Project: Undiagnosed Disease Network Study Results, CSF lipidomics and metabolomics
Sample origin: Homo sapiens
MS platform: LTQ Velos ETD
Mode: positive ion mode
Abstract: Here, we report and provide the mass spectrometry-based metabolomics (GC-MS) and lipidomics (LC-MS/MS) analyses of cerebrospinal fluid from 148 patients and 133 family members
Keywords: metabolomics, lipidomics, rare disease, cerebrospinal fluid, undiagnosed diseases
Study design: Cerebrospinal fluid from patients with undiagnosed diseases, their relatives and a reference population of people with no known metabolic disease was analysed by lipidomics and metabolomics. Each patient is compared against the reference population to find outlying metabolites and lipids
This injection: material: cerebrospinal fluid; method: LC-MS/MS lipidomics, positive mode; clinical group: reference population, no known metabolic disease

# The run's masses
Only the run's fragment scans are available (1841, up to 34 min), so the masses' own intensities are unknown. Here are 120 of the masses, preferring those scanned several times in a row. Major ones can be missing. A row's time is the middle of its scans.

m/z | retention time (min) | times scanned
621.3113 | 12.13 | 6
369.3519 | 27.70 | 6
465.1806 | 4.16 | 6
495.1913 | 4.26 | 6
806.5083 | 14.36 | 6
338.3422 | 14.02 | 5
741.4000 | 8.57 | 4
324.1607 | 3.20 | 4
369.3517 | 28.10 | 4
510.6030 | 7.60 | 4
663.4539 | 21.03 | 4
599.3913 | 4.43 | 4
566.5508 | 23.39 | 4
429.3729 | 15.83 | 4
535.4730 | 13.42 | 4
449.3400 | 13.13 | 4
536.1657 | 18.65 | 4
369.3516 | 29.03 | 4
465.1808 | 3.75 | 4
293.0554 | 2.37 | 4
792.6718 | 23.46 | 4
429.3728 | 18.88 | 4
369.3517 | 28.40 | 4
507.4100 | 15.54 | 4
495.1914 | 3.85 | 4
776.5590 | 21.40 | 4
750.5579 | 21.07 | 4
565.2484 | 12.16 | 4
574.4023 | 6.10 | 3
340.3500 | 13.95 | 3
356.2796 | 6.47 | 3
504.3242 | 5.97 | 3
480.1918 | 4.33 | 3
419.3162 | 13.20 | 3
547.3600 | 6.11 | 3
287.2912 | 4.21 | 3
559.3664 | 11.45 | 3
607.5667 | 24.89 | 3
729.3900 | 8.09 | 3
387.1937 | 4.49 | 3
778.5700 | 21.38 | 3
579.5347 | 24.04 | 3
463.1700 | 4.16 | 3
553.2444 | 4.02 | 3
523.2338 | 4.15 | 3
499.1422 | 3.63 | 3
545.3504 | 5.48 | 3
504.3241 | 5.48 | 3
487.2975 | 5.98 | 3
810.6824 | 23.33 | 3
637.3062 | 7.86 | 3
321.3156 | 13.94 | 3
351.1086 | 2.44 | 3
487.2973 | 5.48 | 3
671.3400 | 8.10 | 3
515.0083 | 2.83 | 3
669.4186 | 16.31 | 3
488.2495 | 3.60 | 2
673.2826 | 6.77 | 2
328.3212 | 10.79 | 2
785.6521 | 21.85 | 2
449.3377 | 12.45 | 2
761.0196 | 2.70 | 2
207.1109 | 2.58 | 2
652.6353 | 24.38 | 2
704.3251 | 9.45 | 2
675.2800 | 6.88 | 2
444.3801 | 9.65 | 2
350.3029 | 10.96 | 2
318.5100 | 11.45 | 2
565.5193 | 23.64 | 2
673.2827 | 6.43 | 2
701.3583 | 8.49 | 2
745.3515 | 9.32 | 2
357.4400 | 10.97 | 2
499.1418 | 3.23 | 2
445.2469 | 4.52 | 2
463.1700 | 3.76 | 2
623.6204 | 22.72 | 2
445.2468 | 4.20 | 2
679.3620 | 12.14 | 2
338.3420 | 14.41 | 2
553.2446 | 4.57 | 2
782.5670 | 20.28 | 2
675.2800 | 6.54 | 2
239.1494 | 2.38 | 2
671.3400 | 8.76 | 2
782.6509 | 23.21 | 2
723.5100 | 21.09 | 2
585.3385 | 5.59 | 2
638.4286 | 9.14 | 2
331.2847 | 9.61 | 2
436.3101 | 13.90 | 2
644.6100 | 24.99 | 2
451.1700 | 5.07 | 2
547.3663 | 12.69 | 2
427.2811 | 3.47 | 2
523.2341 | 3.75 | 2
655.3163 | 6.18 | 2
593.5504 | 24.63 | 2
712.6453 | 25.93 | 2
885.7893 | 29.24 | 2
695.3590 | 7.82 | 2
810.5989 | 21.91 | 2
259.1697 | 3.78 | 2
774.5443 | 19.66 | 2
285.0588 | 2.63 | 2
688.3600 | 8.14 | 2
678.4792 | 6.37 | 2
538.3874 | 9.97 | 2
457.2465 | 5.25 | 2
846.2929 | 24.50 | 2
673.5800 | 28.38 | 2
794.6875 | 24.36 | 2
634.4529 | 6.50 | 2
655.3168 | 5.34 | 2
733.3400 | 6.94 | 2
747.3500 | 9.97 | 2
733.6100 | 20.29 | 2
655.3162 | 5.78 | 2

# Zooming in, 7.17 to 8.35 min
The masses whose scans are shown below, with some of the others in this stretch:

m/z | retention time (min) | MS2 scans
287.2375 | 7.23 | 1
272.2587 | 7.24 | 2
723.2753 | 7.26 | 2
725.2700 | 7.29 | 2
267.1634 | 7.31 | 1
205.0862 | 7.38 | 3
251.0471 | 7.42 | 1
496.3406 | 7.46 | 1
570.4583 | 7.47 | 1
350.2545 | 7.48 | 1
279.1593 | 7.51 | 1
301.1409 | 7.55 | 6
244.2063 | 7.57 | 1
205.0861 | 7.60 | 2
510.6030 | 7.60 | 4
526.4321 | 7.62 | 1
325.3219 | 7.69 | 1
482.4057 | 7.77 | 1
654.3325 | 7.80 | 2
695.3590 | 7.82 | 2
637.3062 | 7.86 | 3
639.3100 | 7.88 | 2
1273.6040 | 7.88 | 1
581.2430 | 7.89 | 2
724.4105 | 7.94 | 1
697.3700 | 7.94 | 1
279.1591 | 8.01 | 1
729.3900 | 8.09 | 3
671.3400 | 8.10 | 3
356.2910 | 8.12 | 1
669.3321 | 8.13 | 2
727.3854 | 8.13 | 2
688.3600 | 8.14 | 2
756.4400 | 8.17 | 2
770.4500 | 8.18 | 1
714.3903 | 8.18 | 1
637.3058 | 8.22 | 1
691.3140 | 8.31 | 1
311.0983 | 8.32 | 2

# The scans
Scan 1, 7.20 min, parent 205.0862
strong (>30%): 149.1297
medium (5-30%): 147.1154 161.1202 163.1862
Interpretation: Tentative composition C12H13O3+. A better scan would help confirm this. Some main peaks are unassigned, so the spectrum may be mixed.

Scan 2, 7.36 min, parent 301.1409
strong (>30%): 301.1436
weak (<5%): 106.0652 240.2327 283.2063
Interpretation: The ion is C16H22NaO4+. This ion alone may not settle the call.

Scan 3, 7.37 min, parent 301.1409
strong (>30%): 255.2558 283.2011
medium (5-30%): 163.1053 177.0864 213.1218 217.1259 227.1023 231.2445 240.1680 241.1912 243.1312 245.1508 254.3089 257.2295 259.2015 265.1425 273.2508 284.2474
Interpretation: Tentative composition C16H22NaO4+. This ion alone may not settle the call.

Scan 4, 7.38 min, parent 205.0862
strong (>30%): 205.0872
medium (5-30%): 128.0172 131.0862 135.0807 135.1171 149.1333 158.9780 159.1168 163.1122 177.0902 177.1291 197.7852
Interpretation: Tentative composition C12H13O3+. A better scan would help confirm this.

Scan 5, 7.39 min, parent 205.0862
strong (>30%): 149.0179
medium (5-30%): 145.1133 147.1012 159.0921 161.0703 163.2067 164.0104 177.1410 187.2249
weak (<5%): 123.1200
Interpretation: Tentative composition C12H13O3+. A better scan would help confirm this. Some main peaks are unassigned, so the spectrum may be mixed.

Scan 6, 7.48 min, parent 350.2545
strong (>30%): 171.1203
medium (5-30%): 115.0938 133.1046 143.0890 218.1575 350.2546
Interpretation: Tentative formulas, best first: C18H40NOS2+ 0.15. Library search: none.

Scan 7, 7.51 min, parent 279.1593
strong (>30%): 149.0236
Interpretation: Likely formula C16H22O4 ([M+H]+, ion C16H23O4+). Class: Benzene and substituted derivatives.
Chance of each structure for C16H22O4 [M+H]+:
  28% Octyl hydrogen phthalate, CCCCCCCCOC(=O)c1ccccc1C(=O)O
  7% Dibutyl phthalate, CCCCOC(=O)c1ccccc1C(=O)OCCCC
  7% Diisobutyl phthalate, CC(C)COC(=O)c1ccccc1C(=O)OCC(C)C
  58% other
Peak formulas, by exact mass:
  149.0236: C8H5O3+ (C8H18O lost)

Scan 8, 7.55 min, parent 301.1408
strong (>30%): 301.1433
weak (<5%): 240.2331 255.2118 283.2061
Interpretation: The ion is C16H22NaO4+. This ion alone may not settle the call.

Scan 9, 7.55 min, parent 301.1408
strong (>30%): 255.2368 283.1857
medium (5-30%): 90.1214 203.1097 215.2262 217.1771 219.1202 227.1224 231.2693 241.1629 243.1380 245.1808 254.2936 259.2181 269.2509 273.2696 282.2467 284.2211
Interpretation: Tentative composition C16H22NaO4+. A better scan would help confirm this.

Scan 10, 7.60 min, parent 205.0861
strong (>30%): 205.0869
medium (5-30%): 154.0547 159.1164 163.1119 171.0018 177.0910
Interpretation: Tentative composition C12H13O3+. A better scan would help confirm this.

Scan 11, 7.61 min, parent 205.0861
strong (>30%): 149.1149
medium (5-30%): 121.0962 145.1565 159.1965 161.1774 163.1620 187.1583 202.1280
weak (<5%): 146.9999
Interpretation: Tentative composition C12H13O3+. A better scan would help confirm this. Some main peaks are unassigned, so the spectrum may be mixed.

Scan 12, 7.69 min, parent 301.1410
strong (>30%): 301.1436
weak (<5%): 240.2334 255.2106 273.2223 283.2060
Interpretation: Tentative composition C16H22NaO4+. A better scan would help confirm this.

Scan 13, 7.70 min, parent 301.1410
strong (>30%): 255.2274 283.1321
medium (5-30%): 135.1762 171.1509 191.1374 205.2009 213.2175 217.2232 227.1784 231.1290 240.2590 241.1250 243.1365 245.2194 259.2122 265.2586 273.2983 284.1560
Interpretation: Likely formula C16H22O4 ([M+Na]+, ion C16H22NaO4+).

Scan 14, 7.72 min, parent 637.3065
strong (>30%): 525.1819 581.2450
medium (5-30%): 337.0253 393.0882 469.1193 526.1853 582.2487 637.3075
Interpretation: Tentative composition C33H51O8P2+.
Chance of each structure for C33H50O8P2 [M+H]+:
  47% CC(C)(C)c1ccc(OP2(=O)OCC3(CO2)COP(=O)(Oc2ccc(C(C)(C)C)cc2C(C)(C)C)OC3)c(C(C)(C)C)c1
  53% other
Peak formulas, by exact mass:
  393.0882: C15H23O8P2+
  469.1193: C21H27O8P2+ (C12H24 lost)
  525.1819: C25H35O8P2+ (C8H16 lost)
  581.2450: C29H43O8P2+ (C4H8 lost)
  637.3075: C33H51O8P2+ (precursor)

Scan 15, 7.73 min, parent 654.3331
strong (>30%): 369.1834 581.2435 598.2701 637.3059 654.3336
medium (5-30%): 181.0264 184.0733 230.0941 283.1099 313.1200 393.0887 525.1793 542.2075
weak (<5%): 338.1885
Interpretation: Tentative composition C33H54NO8P2+. A better scan would help confirm this.
Peak formulas, by exact mass:
  181.0264: C5H10O5P+
  184.0733: C5H15NO4P+
  230.0941: C10H17NO3P+
  283.1099: C14H20O4P+
  313.1200: C15H22O5P+
  338.1885: C18H29NO3P+
  369.1834: C19H30O5P+
  393.0887: C15H23O8P2+
  525.1793: C25H35O8P2+ (C8H19N lost)
  542.2075: C25H38NO8P2+ (C8H16 lost)
  581.2435: C29H43O8P2+ (C4H11N lost)
  598.2701: C29H46NO8P2+ (C4H8 lost)
  637.3059: C33H51O8P2+ (NH3 lost)
  654.3336: C33H54NO8P2+ (precursor)

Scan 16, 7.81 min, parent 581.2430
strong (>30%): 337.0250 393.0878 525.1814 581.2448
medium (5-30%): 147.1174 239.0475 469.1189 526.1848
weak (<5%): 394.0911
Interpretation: Precursor loses C4H8 to 525.1814. By mass alone: 147.1174 C11H15+. Formula: undetermined. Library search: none.

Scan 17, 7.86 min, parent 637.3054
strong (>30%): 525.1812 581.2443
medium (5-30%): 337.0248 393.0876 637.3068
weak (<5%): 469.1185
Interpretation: Tentative composition C33H51O8P2+. This ion alone may not settle the call.
Peak formulas, by exact mass:
  337.0248: C11H15O8P2+
  393.0876: C15H23O8P2+
  469.1185: C21H27O8P2+ (C12H24 lost)
  525.1812: C25H35O8P2+ (C8H16 lost)
  581.2443: C29H43O8P2+ (C4H8 lost)
  637.3068: C33H51O8P2+ (precursor)

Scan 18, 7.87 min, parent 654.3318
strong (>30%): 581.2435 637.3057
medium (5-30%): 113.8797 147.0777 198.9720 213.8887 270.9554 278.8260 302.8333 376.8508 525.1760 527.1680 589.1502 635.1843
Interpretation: Likely formula C33H50O8P2 ([M+NH4]+, ion C33H54NO8P2+). A better scan would help confirm this.
Chance of each structure for C33H50O8P2 [M+NH4]+:
  28% CC(C)(C)c1ccc(OP2(=O)OCC3(CO2)COP(=O)(Oc2ccc(C(C)(C)C)cc2C(C)(C)C)OC3)c(C(C)(C)C)c1
  72% other
Peak formulas, by exact mass:
  198.9720: C7H5O3P2+
  270.9554: C9H5O6P2+
  581.2435: C29H43O8P2+ (C4H11N lost)
  637.3057: C33H51O8P2+ (NH3 lost)

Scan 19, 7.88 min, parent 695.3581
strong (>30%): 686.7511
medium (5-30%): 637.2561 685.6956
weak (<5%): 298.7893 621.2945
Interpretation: Tentative composition C35H57N2O8P2+. This ion alone may not settle the call. Some main peaks are unassigned, so the spectrum may be mixed.

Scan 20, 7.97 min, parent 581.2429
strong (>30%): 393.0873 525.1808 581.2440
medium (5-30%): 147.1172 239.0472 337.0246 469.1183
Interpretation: Precursor loses C4H8 to 525.1808. By mass alone: 147.1172 C11H15+. Tentative formulas, best first: C29H43O8P2+ 0.20. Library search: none.

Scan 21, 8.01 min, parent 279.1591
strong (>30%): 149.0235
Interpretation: Likely formula C16H22O4 ([M+H]+, ion C16H23O4+). Class: Benzene and substituted derivatives.
Peak formulas, by exact mass:
  149.0235: C8H5O3+ (C8H18O lost)

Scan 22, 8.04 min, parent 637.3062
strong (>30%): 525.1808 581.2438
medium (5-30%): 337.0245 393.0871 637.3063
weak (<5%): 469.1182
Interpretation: Comes out with scan 18, and together they fit one molecule, C33H50O8P2, as [M+NH4]+ there and [M+H]+ here. That would make the ion C33H51O8P2+.
Peak formulas, by exact mass:
  337.0245: C11H15O8P2+
  393.0871: C15H23O8P2+
  469.1182: C21H27O8P2+ (C12H24 lost)
  525.1808: C25H35O8P2+ (C8H16 lost)
  581.2438: C29H43O8P2+ (C4H8 lost)
  637.3063: C33H51O8P2+ (precursor)

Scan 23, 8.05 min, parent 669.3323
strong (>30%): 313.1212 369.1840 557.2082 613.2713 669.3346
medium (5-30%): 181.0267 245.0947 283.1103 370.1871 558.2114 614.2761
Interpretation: Precursor loses C4H8 to 613.2713. Tentative formulas, best first: C41H46N2NaO5+ 0.12. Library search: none.

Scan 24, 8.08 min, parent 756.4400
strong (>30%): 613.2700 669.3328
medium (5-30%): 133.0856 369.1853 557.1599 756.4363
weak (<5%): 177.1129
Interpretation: Tentative formulas, best first: C35H66NO16+ 0.19. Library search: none.

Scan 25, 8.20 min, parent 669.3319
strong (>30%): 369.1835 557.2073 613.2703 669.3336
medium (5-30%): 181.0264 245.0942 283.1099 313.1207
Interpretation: Precursor loses C4H8 to 613.2703. Tentative formulas, best first: C34H55O9P2+ 0.16. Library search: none.

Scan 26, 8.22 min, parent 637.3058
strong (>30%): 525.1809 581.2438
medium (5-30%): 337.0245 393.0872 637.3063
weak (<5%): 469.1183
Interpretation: Precursor loses C4H8 to 581.2438. Tentative formulas, best first: C27H50NaO15+ 0.44. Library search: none.

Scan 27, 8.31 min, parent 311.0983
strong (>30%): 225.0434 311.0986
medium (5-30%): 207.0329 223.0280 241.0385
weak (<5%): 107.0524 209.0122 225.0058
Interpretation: Reads as siloxane background ion.

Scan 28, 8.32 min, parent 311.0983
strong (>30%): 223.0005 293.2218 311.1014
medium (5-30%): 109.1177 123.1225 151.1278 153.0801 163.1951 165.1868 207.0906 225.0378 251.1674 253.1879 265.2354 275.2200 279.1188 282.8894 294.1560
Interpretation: Reads as siloxane background ion. A better scan would help confirm this.

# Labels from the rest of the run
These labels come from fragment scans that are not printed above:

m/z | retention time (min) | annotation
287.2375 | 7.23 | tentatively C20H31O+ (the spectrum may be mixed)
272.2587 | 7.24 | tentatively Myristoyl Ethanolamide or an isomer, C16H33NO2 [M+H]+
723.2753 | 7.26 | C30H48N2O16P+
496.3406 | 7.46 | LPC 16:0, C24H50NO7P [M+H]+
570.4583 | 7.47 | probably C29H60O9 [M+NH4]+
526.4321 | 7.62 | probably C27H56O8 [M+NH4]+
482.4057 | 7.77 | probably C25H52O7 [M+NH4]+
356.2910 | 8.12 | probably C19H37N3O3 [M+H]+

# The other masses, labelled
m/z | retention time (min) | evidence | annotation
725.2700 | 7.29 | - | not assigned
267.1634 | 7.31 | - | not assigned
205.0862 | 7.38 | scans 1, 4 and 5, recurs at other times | tentatively C12H13O3+ (the spectrum may be mixed) (perhaps background, or a peak's tail)
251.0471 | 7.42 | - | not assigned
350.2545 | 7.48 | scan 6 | not assigned
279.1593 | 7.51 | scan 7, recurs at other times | probably C16H22O4 [M+H]+ (perhaps background, or a peak's tail)
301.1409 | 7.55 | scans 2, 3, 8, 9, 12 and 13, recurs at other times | probably C16H22O4 [M+Na]+ (perhaps background, or a peak's tail)
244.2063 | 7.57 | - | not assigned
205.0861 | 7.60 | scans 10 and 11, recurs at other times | tentatively C12H13O3+ (perhaps background, or a peak's tail)
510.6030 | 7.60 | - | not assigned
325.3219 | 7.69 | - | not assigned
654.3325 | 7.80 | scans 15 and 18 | probably C33H50O8P2 [M+NH4]+
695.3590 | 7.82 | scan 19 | tentatively C35H57N2O8P2+ (the spectrum may be mixed)
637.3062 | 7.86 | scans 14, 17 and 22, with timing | probably [M+H]+ of the molecule that gives 654.3325 (C33H50O8P2)
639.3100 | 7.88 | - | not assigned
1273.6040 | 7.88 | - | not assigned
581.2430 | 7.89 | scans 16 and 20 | not assigned
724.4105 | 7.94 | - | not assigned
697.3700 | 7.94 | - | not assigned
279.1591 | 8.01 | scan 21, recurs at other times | probably C16H22O4 [M+H]+ (perhaps background, or a peak's tail)
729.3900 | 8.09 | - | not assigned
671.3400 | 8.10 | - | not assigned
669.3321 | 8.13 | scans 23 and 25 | not assigned
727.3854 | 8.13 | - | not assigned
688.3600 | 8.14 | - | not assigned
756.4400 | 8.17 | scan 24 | not assigned
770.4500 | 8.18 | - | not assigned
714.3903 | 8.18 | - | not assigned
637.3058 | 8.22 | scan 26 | not assigned
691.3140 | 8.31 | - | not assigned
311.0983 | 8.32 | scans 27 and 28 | probably a siloxane background ion

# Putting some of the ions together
- At 7.80 min, 2 masses probably come from one molecule, C33H50O8P2: 654.3325 [M+NH4]+ and 637.3062 [M+H]+.